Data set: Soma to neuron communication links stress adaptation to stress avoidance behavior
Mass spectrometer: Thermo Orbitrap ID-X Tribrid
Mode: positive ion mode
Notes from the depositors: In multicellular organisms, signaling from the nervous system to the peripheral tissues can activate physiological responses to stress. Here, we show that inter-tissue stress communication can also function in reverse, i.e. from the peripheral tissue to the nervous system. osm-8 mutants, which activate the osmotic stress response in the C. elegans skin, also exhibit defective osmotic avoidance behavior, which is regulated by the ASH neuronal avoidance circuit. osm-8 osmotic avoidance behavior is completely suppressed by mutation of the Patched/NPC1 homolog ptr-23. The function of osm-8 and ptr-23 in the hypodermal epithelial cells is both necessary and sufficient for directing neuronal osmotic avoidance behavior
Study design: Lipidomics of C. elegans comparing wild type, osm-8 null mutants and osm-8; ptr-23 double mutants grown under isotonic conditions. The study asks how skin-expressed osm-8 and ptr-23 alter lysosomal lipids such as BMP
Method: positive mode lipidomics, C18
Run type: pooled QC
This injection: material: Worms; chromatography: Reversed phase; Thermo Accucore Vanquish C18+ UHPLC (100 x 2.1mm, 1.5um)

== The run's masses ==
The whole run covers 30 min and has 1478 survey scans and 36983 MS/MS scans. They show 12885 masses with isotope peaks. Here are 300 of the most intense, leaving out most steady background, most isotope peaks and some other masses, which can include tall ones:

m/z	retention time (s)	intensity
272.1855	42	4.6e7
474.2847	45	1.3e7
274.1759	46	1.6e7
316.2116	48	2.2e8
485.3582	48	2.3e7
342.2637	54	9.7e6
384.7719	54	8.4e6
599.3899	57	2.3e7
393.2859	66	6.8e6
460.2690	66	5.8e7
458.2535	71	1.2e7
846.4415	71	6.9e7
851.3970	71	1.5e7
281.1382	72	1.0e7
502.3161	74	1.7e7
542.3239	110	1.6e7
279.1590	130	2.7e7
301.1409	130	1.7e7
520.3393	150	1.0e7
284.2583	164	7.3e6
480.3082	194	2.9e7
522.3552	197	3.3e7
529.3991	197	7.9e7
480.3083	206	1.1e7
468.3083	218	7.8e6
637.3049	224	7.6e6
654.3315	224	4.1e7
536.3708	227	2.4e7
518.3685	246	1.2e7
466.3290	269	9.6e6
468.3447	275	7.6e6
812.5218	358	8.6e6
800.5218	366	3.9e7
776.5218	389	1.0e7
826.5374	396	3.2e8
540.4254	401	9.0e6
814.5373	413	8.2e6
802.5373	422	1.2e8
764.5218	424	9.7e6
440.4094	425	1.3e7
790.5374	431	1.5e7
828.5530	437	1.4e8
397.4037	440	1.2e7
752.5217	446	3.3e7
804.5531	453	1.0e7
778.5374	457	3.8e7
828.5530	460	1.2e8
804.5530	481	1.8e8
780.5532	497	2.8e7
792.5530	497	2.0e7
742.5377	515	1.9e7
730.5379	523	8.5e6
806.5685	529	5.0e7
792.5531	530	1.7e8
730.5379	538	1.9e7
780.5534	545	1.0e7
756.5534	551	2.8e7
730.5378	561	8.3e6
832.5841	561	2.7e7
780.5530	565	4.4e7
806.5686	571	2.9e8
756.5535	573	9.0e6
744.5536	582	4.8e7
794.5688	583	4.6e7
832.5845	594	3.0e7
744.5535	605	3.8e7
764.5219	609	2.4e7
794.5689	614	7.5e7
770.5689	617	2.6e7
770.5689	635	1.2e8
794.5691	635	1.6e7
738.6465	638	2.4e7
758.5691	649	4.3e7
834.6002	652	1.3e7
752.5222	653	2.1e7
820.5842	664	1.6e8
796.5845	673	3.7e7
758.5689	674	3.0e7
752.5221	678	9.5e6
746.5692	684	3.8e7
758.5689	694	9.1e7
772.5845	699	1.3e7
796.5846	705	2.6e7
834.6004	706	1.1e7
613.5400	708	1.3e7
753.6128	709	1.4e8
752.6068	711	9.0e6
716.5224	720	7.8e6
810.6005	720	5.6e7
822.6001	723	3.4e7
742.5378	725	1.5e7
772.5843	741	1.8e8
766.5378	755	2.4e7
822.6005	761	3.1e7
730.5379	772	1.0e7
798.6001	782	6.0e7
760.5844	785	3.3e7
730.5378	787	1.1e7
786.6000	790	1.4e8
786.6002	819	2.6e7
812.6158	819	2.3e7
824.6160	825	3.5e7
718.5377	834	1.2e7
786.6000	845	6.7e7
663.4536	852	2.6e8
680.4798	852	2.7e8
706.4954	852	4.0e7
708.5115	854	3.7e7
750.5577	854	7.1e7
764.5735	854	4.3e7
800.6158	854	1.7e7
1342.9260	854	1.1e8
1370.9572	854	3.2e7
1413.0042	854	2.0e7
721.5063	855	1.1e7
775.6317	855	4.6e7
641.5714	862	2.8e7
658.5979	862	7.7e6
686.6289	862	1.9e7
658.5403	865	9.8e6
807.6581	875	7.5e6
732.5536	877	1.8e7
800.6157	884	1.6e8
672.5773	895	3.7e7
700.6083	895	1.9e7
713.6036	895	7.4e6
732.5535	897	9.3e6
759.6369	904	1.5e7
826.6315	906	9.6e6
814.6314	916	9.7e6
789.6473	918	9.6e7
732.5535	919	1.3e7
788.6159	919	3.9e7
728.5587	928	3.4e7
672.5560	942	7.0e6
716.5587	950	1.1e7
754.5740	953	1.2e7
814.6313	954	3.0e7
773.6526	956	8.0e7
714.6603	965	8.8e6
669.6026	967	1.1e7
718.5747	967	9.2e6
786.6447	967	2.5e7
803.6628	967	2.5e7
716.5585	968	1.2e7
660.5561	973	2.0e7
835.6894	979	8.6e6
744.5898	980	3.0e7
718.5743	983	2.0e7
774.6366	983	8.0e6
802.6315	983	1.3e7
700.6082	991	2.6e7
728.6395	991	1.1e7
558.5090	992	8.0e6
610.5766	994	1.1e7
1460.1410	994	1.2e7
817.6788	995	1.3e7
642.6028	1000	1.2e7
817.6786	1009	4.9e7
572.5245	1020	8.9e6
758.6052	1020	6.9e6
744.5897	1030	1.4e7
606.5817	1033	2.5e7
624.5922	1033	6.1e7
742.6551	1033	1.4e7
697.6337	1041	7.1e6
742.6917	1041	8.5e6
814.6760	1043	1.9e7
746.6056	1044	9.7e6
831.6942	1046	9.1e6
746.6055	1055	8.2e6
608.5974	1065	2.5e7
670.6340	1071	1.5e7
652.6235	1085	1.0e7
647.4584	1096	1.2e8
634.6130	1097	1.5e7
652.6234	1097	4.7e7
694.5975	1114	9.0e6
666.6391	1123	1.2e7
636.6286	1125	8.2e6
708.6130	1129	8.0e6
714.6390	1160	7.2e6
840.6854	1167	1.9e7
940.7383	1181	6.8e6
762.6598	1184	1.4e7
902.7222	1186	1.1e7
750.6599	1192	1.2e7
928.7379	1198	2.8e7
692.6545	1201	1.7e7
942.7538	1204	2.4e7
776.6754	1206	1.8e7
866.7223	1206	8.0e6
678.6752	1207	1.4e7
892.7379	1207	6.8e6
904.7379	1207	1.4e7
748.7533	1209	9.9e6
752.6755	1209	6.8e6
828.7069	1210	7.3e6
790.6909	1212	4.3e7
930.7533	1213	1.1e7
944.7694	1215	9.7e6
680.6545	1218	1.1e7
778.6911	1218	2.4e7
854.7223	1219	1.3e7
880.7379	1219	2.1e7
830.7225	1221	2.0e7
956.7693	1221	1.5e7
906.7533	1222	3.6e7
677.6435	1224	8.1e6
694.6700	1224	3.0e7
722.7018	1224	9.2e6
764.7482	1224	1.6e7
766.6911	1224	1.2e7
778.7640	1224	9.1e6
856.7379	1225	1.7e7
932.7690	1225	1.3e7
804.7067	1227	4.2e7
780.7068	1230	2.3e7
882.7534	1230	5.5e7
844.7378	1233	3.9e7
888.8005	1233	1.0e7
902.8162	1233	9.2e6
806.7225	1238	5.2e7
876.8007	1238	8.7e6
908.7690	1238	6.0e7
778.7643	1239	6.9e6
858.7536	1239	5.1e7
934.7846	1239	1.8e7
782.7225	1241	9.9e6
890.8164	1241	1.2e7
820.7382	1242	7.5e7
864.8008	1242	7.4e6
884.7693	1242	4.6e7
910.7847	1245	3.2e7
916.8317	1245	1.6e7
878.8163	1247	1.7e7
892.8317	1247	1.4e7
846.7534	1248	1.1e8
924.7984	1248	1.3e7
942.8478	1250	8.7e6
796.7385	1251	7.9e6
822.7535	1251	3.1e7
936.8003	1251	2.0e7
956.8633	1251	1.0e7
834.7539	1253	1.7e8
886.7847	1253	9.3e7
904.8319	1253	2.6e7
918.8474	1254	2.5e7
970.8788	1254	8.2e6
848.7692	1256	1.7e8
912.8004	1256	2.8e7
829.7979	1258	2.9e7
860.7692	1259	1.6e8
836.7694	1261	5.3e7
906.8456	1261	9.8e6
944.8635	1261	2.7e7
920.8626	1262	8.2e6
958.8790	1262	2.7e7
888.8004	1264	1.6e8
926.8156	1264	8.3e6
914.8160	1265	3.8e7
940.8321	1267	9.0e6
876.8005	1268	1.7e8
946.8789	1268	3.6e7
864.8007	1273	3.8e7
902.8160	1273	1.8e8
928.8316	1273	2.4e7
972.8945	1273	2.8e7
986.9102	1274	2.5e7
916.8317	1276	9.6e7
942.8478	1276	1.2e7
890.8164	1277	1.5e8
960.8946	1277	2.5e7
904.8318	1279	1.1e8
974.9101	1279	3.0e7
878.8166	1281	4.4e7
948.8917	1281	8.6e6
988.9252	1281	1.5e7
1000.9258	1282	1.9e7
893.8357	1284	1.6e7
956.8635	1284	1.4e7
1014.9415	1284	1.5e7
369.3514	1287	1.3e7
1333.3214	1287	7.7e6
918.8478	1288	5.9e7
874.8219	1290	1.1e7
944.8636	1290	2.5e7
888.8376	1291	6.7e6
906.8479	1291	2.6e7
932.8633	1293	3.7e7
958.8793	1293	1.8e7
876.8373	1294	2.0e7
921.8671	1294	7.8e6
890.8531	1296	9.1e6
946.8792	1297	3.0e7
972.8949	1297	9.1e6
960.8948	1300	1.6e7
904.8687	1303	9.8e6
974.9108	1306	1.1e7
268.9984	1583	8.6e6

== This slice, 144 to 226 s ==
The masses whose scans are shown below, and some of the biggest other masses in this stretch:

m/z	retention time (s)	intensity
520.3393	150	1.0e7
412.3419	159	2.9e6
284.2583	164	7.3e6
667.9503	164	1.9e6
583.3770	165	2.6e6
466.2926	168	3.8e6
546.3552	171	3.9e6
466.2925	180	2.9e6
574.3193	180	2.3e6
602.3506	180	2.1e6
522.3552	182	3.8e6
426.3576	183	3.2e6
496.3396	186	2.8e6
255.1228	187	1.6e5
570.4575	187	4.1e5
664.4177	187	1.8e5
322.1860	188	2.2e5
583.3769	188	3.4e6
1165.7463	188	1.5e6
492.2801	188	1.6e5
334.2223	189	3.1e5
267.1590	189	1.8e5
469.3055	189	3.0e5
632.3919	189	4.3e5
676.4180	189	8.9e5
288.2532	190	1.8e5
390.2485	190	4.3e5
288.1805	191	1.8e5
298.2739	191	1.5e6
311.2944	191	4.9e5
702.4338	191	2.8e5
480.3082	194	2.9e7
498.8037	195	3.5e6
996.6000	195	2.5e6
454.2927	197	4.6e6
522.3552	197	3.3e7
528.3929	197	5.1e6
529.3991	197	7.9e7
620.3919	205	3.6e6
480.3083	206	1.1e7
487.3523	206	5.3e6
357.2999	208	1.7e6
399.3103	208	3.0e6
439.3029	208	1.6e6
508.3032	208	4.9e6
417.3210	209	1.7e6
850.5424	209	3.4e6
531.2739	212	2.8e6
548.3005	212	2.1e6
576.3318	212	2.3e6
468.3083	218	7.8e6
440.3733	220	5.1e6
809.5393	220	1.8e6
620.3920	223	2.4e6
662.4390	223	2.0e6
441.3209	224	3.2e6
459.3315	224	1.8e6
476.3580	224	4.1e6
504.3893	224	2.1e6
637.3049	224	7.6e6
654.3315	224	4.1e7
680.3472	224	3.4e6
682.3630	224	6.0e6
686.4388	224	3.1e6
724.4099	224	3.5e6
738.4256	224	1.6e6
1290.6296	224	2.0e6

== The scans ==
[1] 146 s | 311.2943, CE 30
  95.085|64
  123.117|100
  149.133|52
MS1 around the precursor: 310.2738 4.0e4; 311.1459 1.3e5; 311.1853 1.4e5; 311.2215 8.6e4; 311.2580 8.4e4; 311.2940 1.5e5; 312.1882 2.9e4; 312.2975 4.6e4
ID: Composition C20H39O2+; not identified further. (p = 0.98). Likely class: Prenol lipids.
Annotated peaks: 95.085 = C7H11+; 123.117 = C9H15+; 149.133 = C11H17+

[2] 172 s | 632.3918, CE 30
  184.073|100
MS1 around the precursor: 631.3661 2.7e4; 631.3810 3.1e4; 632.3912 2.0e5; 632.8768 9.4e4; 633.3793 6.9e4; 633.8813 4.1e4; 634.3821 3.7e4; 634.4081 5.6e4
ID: Likely the lipid PS 26:1 (C32H60NO10P, [M+H-H2O]+). (p = 0.72).
Annotated peaks: 184.073 = C5H15NO4P+

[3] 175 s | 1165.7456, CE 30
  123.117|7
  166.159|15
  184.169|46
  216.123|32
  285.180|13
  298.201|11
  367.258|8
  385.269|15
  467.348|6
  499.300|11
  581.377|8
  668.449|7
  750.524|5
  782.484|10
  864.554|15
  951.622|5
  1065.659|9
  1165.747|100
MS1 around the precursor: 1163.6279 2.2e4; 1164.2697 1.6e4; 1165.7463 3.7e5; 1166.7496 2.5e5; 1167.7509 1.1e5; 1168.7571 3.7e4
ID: Fragments with one fitting formula: 166.159 C11H20N+, 123.117 C9H15+.

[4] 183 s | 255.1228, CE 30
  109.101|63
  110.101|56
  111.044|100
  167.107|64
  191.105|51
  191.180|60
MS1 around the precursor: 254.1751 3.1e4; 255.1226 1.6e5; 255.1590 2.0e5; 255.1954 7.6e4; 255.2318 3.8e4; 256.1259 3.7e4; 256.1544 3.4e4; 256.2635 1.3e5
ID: Composition C13H19O5+; not identified further. This scan alone may not settle the call. (p = 0.91) The spectrum may be mixed.
Annotated peaks: 109.101 = C8H13+; 111.044 = C6H7O2+; 167.107 = C10H15O2+ (C3H4O3 lost)

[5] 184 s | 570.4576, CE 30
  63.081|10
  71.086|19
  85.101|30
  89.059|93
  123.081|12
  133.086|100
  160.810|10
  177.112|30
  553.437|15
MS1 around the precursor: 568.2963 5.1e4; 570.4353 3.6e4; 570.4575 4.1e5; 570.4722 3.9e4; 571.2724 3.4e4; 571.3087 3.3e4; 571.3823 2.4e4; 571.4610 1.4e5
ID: Tentatively CCCCCCCCCCCCCOCCOCCOCCOCCOCCOCCOCCOCCO or a related isomer (C29H60O9, [M+NH4]+). (p = 0.52).
Annotated peaks: 71.086 = C5H11+; 85.101 = C6H13+; 89.059 = C4H9O2+; 123.081 = C8H11O+; 133.086 = C6H13O3+; 177.112 = C8H17O4+

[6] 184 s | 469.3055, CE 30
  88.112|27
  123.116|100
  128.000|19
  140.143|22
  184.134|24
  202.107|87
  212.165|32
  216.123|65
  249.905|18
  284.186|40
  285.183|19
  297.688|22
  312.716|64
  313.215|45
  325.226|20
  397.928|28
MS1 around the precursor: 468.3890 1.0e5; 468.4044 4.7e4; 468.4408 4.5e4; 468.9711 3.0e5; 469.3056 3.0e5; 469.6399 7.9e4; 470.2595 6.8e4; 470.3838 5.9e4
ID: Fragments with one fitting formula: 140.143 C9H18N+, 123.116 C9H15+, 88.112 C5H14N+. The spectrum may be mixed.

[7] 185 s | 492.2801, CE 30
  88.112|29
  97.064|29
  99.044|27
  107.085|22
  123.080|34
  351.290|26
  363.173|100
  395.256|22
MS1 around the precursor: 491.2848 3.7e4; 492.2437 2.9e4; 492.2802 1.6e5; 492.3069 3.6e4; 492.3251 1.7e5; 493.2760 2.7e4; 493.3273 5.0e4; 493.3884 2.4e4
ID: Fragments with one fitting formula: 123.080 C8H11O+, 107.085 C8H11+, 99.044 C5H7O2+, 97.064 C6H9O+, 88.112 C5H14N+. The spectrum may be mixed.

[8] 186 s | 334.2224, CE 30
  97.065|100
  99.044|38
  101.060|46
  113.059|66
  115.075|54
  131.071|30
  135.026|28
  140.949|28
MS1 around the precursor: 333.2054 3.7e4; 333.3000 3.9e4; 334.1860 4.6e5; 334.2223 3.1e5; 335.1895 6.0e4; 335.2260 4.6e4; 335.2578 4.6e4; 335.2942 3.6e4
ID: Likely formula C16H28O6 ([M+NH4]+, ion C16H32NO6+). (p = 0.74) The spectrum may be mixed.
Annotated peaks: 97.065 = C6H9O+; 99.044 = C5H7O2+; 101.060 = C5H9O2+; 113.059 = C6H9O2+; 115.075 = C6H11O2+; 131.071 = C6H11O3+

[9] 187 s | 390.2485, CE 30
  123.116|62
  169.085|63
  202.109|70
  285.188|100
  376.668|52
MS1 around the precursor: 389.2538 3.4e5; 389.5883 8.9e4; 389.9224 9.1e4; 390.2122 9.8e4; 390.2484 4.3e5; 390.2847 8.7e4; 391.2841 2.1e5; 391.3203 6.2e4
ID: Tentative composition C19H36NO7+. This scan alone may not settle the call.

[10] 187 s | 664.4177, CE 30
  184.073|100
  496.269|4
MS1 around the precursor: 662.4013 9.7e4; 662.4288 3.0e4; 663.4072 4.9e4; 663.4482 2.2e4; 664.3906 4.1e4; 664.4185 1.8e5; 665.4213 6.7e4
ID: Tentative composition C33H63NO10P+. Another ion of the same compound would help confirm this. (p = 0.59).
Annotated peaks: 184.073 = C5H15NO4P+

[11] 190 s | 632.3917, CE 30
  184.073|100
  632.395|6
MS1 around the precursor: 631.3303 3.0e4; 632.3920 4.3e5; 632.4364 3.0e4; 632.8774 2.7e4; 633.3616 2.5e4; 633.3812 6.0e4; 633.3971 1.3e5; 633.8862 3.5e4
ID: Composition C32H59NO9P+; not identified further. This scan alone may not settle the call. (p = 0.91).
Annotated peaks: 184.073 = C5H15NO4P+; 632.395 = C32H59NO9P+ (precursor)

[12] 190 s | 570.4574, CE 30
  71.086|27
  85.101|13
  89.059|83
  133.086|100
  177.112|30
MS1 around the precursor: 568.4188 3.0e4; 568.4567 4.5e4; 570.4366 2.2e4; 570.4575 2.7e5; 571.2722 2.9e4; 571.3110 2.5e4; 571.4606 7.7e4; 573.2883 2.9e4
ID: Likely formula C29H60O9 ([M+NH4]+, ion C29H64NO9+). (p = 0.72). Likely class: Organooxygen compounds.
Possible structures for C29H60O9 [M+NH4]+ (probability): 0.26 CCCCCCCCCCCCCOCCOCCOCCOCCOCCOCCOCCOCCO; 0.03 CCCCCCCCOCCOCCOCCOCCOCCOCCOCCOCCOCCCCC; 0.71 other
Annotated peaks: 71.086 = C5H11+; 85.101 = C6H13+; 89.059 = C4H9O2+; 133.086 = C6H13O3+; 177.112 = C8H17O4+

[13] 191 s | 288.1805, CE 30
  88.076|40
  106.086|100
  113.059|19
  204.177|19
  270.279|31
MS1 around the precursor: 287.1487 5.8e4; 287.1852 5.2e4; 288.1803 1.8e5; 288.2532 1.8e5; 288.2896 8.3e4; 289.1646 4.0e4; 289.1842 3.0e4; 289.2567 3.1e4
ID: Composition C14H26NO5+; not identified further. This scan alone may not settle the call. (p = 0.96) The spectrum may be mixed.
Annotated peaks: 88.076 = C4H10NO+; 106.086 = C4H12NO2+; 113.059 = C6H9O2+

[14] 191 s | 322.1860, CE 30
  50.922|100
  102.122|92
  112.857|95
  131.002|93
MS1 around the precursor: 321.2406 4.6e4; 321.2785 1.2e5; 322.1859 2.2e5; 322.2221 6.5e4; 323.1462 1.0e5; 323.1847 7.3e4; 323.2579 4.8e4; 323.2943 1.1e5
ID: Tentative composition C14H28NO7+. This scan alone may not settle the call. Much of the strong signal is not assigned to this ion.

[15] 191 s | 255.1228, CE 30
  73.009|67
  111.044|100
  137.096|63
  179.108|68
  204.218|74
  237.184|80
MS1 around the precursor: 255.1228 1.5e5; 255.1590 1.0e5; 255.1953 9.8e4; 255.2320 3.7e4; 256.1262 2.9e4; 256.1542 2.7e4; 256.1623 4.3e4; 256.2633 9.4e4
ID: Composition C13H19O5+; not identified further. This scan alone may not settle the call. The spectrum may be mixed.

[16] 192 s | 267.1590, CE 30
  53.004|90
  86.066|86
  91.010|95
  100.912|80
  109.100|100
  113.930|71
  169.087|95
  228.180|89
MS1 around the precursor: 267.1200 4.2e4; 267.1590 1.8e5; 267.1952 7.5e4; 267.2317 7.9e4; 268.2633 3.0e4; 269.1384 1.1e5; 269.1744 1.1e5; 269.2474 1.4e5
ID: Tentative composition C15H23O4+. This scan alone may not settle the call. Much of the strong signal is not assigned to this ion. The spectrum may be mixed.

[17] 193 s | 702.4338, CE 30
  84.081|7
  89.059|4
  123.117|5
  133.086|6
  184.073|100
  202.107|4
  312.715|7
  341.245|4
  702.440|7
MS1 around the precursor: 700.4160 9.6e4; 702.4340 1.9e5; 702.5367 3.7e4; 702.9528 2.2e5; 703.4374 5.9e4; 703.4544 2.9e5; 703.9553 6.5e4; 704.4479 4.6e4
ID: Tentative composition C36H65NO10P+. (p = 0.55) The spectrum may be mixed.
Annotated peaks: 84.081 = C5H10N+; 123.117 = C9H15+; 184.073 = C5H15NO4P+; 202.107 = C9H16NO4+; 341.245 = C16H38O5P+; 702.440 = C36H65NO10P+ (precursor)

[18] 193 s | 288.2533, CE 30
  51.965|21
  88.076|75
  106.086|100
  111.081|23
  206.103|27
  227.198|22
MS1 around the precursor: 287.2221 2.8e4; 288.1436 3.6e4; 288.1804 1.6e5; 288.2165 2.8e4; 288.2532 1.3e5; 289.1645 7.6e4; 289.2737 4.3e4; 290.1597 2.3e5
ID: [M+H]+ of C16H33NO3: Lauryl diethanolamide, CCCCCCCCCCCC(=O)N(CCO)CCO, or an isomer much like it. (p = 0.96).
Possible structures for C16H33NO3 [M+H]+ (probability): 0.15 Lauryl diethanolamide, CCCCCCCCCCCC(=O)N(CCO)CCO; 0.85 other
Annotated peaks: 88.076 = C4H10NO+; 106.086 = C4H12NO2+; 111.081 = C7H11O+

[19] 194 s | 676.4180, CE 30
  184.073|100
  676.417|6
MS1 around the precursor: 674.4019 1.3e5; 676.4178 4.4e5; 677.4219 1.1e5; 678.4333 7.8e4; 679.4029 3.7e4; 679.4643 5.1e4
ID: Likely formula C34H62NO10P ([M+H]+, ion C34H63NO10P+). (p = 0.72).
Annotated peaks: 184.073 = C5H15NO4P+; 676.417 = C34H63NO10P+ (precursor)

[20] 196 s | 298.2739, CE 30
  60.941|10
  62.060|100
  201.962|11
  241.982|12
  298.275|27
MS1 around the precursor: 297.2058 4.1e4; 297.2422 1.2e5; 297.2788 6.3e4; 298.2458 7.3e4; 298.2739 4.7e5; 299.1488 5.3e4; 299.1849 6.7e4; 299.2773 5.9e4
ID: Composition C18H36NO2+; not identified further. (p = 0.98).
Annotated peaks: 62.060 = C2H8NO+; 298.275 = C18H36NO2+ (precursor)

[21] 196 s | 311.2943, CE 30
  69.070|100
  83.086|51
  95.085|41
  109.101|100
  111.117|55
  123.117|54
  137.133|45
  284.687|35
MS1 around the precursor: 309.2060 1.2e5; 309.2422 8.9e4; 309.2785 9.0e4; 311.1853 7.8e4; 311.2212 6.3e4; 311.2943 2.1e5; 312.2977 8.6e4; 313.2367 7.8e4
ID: Composition C20H39O2+; not identified further. (p = 1.00).
Annotated peaks: 69.070 = C5H9+; 83.086 = C6H11+; 95.085 = C7H11+; 109.101 = C8H13+; 111.117 = C8H15+; 123.117 = C9H15+

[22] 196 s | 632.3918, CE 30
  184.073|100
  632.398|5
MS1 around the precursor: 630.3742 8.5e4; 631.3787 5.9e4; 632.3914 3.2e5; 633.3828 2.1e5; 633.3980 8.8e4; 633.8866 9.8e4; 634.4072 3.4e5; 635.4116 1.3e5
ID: Composition C32H59NO9P+; not identified further. (p = 0.93). Likely class: Glycerophospholipids.
Annotated peaks: 184.073 = C5H15NO4P+; 632.398 = C32H59NO9P+ (precursor)

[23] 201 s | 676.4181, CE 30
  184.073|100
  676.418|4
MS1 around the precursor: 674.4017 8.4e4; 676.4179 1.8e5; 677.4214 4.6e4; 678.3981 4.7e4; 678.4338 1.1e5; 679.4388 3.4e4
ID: Tentative composition C34H63NO10P+. (p = 0.57).
Annotated peaks: 184.073 = C5H15NO4P+; 676.418 = C34H63NO10P+ (precursor)

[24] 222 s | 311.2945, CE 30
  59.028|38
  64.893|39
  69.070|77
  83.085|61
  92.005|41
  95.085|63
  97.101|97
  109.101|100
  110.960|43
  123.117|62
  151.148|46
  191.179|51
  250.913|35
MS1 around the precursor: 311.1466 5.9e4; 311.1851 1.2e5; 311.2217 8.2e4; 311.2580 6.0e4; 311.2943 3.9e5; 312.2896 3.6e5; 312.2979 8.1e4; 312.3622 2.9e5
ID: Composition C20H39O2+; not identified further. (p = 0.97).
Possible structures for C20H38O2 [M+H]+ (probability): 0.39 oleyl acetate, CCCCCCCCC=CCCCCCCCCOC(C)=O; 0.05 [(Z)-octadec-14-enyl] acetate, CCCC=CCCCCCCCCCCCCCOC(C)=O; 0.04 2-[(9Z,12Z)-octadeca-9,12-dienoxy]ethanol, CCCCCC=CCC=CCCCCCCCCOCCO; 0.52 other
Annotated peaks: 69.070 = C5H9+; 83.085 = C6H11+; 95.085 = C7H11+; 97.101 = C7H13+; 109.101 = C8H13+; 123.117 = C9H15+; 151.148 = C11H19+

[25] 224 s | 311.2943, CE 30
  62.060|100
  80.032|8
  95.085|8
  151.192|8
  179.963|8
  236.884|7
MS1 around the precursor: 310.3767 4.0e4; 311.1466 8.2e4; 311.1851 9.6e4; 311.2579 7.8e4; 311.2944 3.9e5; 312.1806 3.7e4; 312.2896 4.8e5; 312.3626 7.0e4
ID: Tentative composition C20H39O2+. Much of the strong signal is not assigned to this ion.

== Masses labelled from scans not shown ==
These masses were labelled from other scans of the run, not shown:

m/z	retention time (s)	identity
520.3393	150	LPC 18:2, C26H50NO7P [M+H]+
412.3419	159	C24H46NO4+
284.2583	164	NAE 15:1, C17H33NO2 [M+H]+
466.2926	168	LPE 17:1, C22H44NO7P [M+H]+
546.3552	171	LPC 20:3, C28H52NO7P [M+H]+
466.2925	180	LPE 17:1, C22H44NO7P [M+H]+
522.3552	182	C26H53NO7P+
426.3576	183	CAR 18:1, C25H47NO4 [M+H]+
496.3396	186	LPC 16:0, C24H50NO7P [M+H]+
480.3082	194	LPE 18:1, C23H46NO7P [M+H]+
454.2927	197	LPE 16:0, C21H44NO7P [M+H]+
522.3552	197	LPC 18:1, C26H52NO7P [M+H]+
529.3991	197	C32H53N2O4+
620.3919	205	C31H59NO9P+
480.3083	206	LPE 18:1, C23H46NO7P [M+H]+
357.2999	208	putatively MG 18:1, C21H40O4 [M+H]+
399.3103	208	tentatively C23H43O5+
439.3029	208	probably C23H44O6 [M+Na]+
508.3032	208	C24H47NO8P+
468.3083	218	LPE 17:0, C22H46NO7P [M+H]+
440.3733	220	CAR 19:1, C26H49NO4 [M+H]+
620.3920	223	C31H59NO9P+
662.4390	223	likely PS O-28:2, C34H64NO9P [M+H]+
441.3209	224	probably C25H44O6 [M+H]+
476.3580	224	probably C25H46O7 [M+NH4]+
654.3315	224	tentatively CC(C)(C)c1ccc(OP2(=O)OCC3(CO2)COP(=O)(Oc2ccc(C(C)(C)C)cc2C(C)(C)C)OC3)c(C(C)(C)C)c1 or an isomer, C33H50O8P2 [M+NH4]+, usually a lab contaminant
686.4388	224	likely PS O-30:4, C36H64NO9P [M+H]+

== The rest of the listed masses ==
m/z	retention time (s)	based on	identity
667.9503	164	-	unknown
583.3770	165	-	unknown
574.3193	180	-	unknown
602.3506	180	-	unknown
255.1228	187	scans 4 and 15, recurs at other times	probably C13H19O5+ (the spectrum may be mixed) (perhaps background, or a peak's tail)
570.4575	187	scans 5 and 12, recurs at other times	tentatively CCCCCCCCCCCCCOCCOCCOCCOCCOCCOCCOCCOCCO or an isomer, C29H60O9 [M+NH4]+, usually a lab contaminant (perhaps background, or a peak's tail)
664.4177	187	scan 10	tentatively C33H63NO10P+
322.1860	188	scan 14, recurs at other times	tentatively C14H28NO7+ (the spectrum may be mixed) (perhaps background, or a peak's tail)
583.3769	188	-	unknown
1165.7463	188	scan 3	unknown
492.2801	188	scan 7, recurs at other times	unknown (perhaps background, or a peak's tail)
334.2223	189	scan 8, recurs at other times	probably C16H28O6 [M+NH4]+ (the spectrum may be mixed) (perhaps background, or a peak's tail)
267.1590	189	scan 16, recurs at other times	tentatively C15H23O4+ (the spectrum may be mixed) (perhaps background, or a peak's tail)
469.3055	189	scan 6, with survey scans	probably an isotope peak of 468.9710
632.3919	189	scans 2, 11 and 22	likely PS 26:1, C32H60NO10P [M+H-H2O]+
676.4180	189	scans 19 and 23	probably C34H62NO10P [M+H]+
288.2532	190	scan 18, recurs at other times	Lauryl diethanolamide or an isomer, C16H33NO3 [M+H]+, usually a lab contaminant (perhaps background, or a peak's tail)
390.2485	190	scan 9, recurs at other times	tentatively C19H36NO7+ (perhaps background, or a peak's tail)
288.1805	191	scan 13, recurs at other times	probably C14H26NO5+ (the spectrum may be mixed) (perhaps background, or a peak's tail)
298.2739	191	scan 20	C18H36NO2+
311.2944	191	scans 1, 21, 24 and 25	C20H39O2+
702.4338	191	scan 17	tentatively C36H65NO10P+ (the spectrum may be mixed)
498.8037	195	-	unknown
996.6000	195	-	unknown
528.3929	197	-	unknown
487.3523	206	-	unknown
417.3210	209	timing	probably [M+H]+ of the molecule that gives 439.3029 (C23H44O6)
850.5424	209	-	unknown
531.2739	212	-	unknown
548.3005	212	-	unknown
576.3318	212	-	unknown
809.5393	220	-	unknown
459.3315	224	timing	probably [M+H]+ of the molecule that gives 476.3580 (C25H46O7)
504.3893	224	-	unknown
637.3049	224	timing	probably [M+H]+ of the molecule that gives 654.3315 (C33H50O8P2), usually a lab contaminant
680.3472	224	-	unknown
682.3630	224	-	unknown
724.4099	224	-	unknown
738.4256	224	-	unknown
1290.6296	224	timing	probably [2M+NH4]+ of the molecule that gives 654.3315 (C33H50O8P2), usually a lab contaminant

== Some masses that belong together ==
- At 208 s, 2 masses probably come from one molecule, C23H44O6: 439.3029 [M+Na]+ and 417.3210 [M+H]+.
- At 224 s, 3 masses probably come from one molecule, tentatively CC(C)(C)c1ccc(OP2(=O)OCC3(CO2)COP(=O)(Oc2ccc(C(C)(C)C)cc2C(C)(C)C)OC3)c(C(C)(C)C)c1 or an isomer (C33H50O8P2), usually a lab contaminant: 654.3315 [M+NH4]+, 637.3049 [M+H]+ and 1290.6296 [2M+NH4]+.
- At 224 s, 2 masses probably come from one molecule, C25H46O7: 476.3580 [M+NH4]+ and 459.3315 [M+H]+.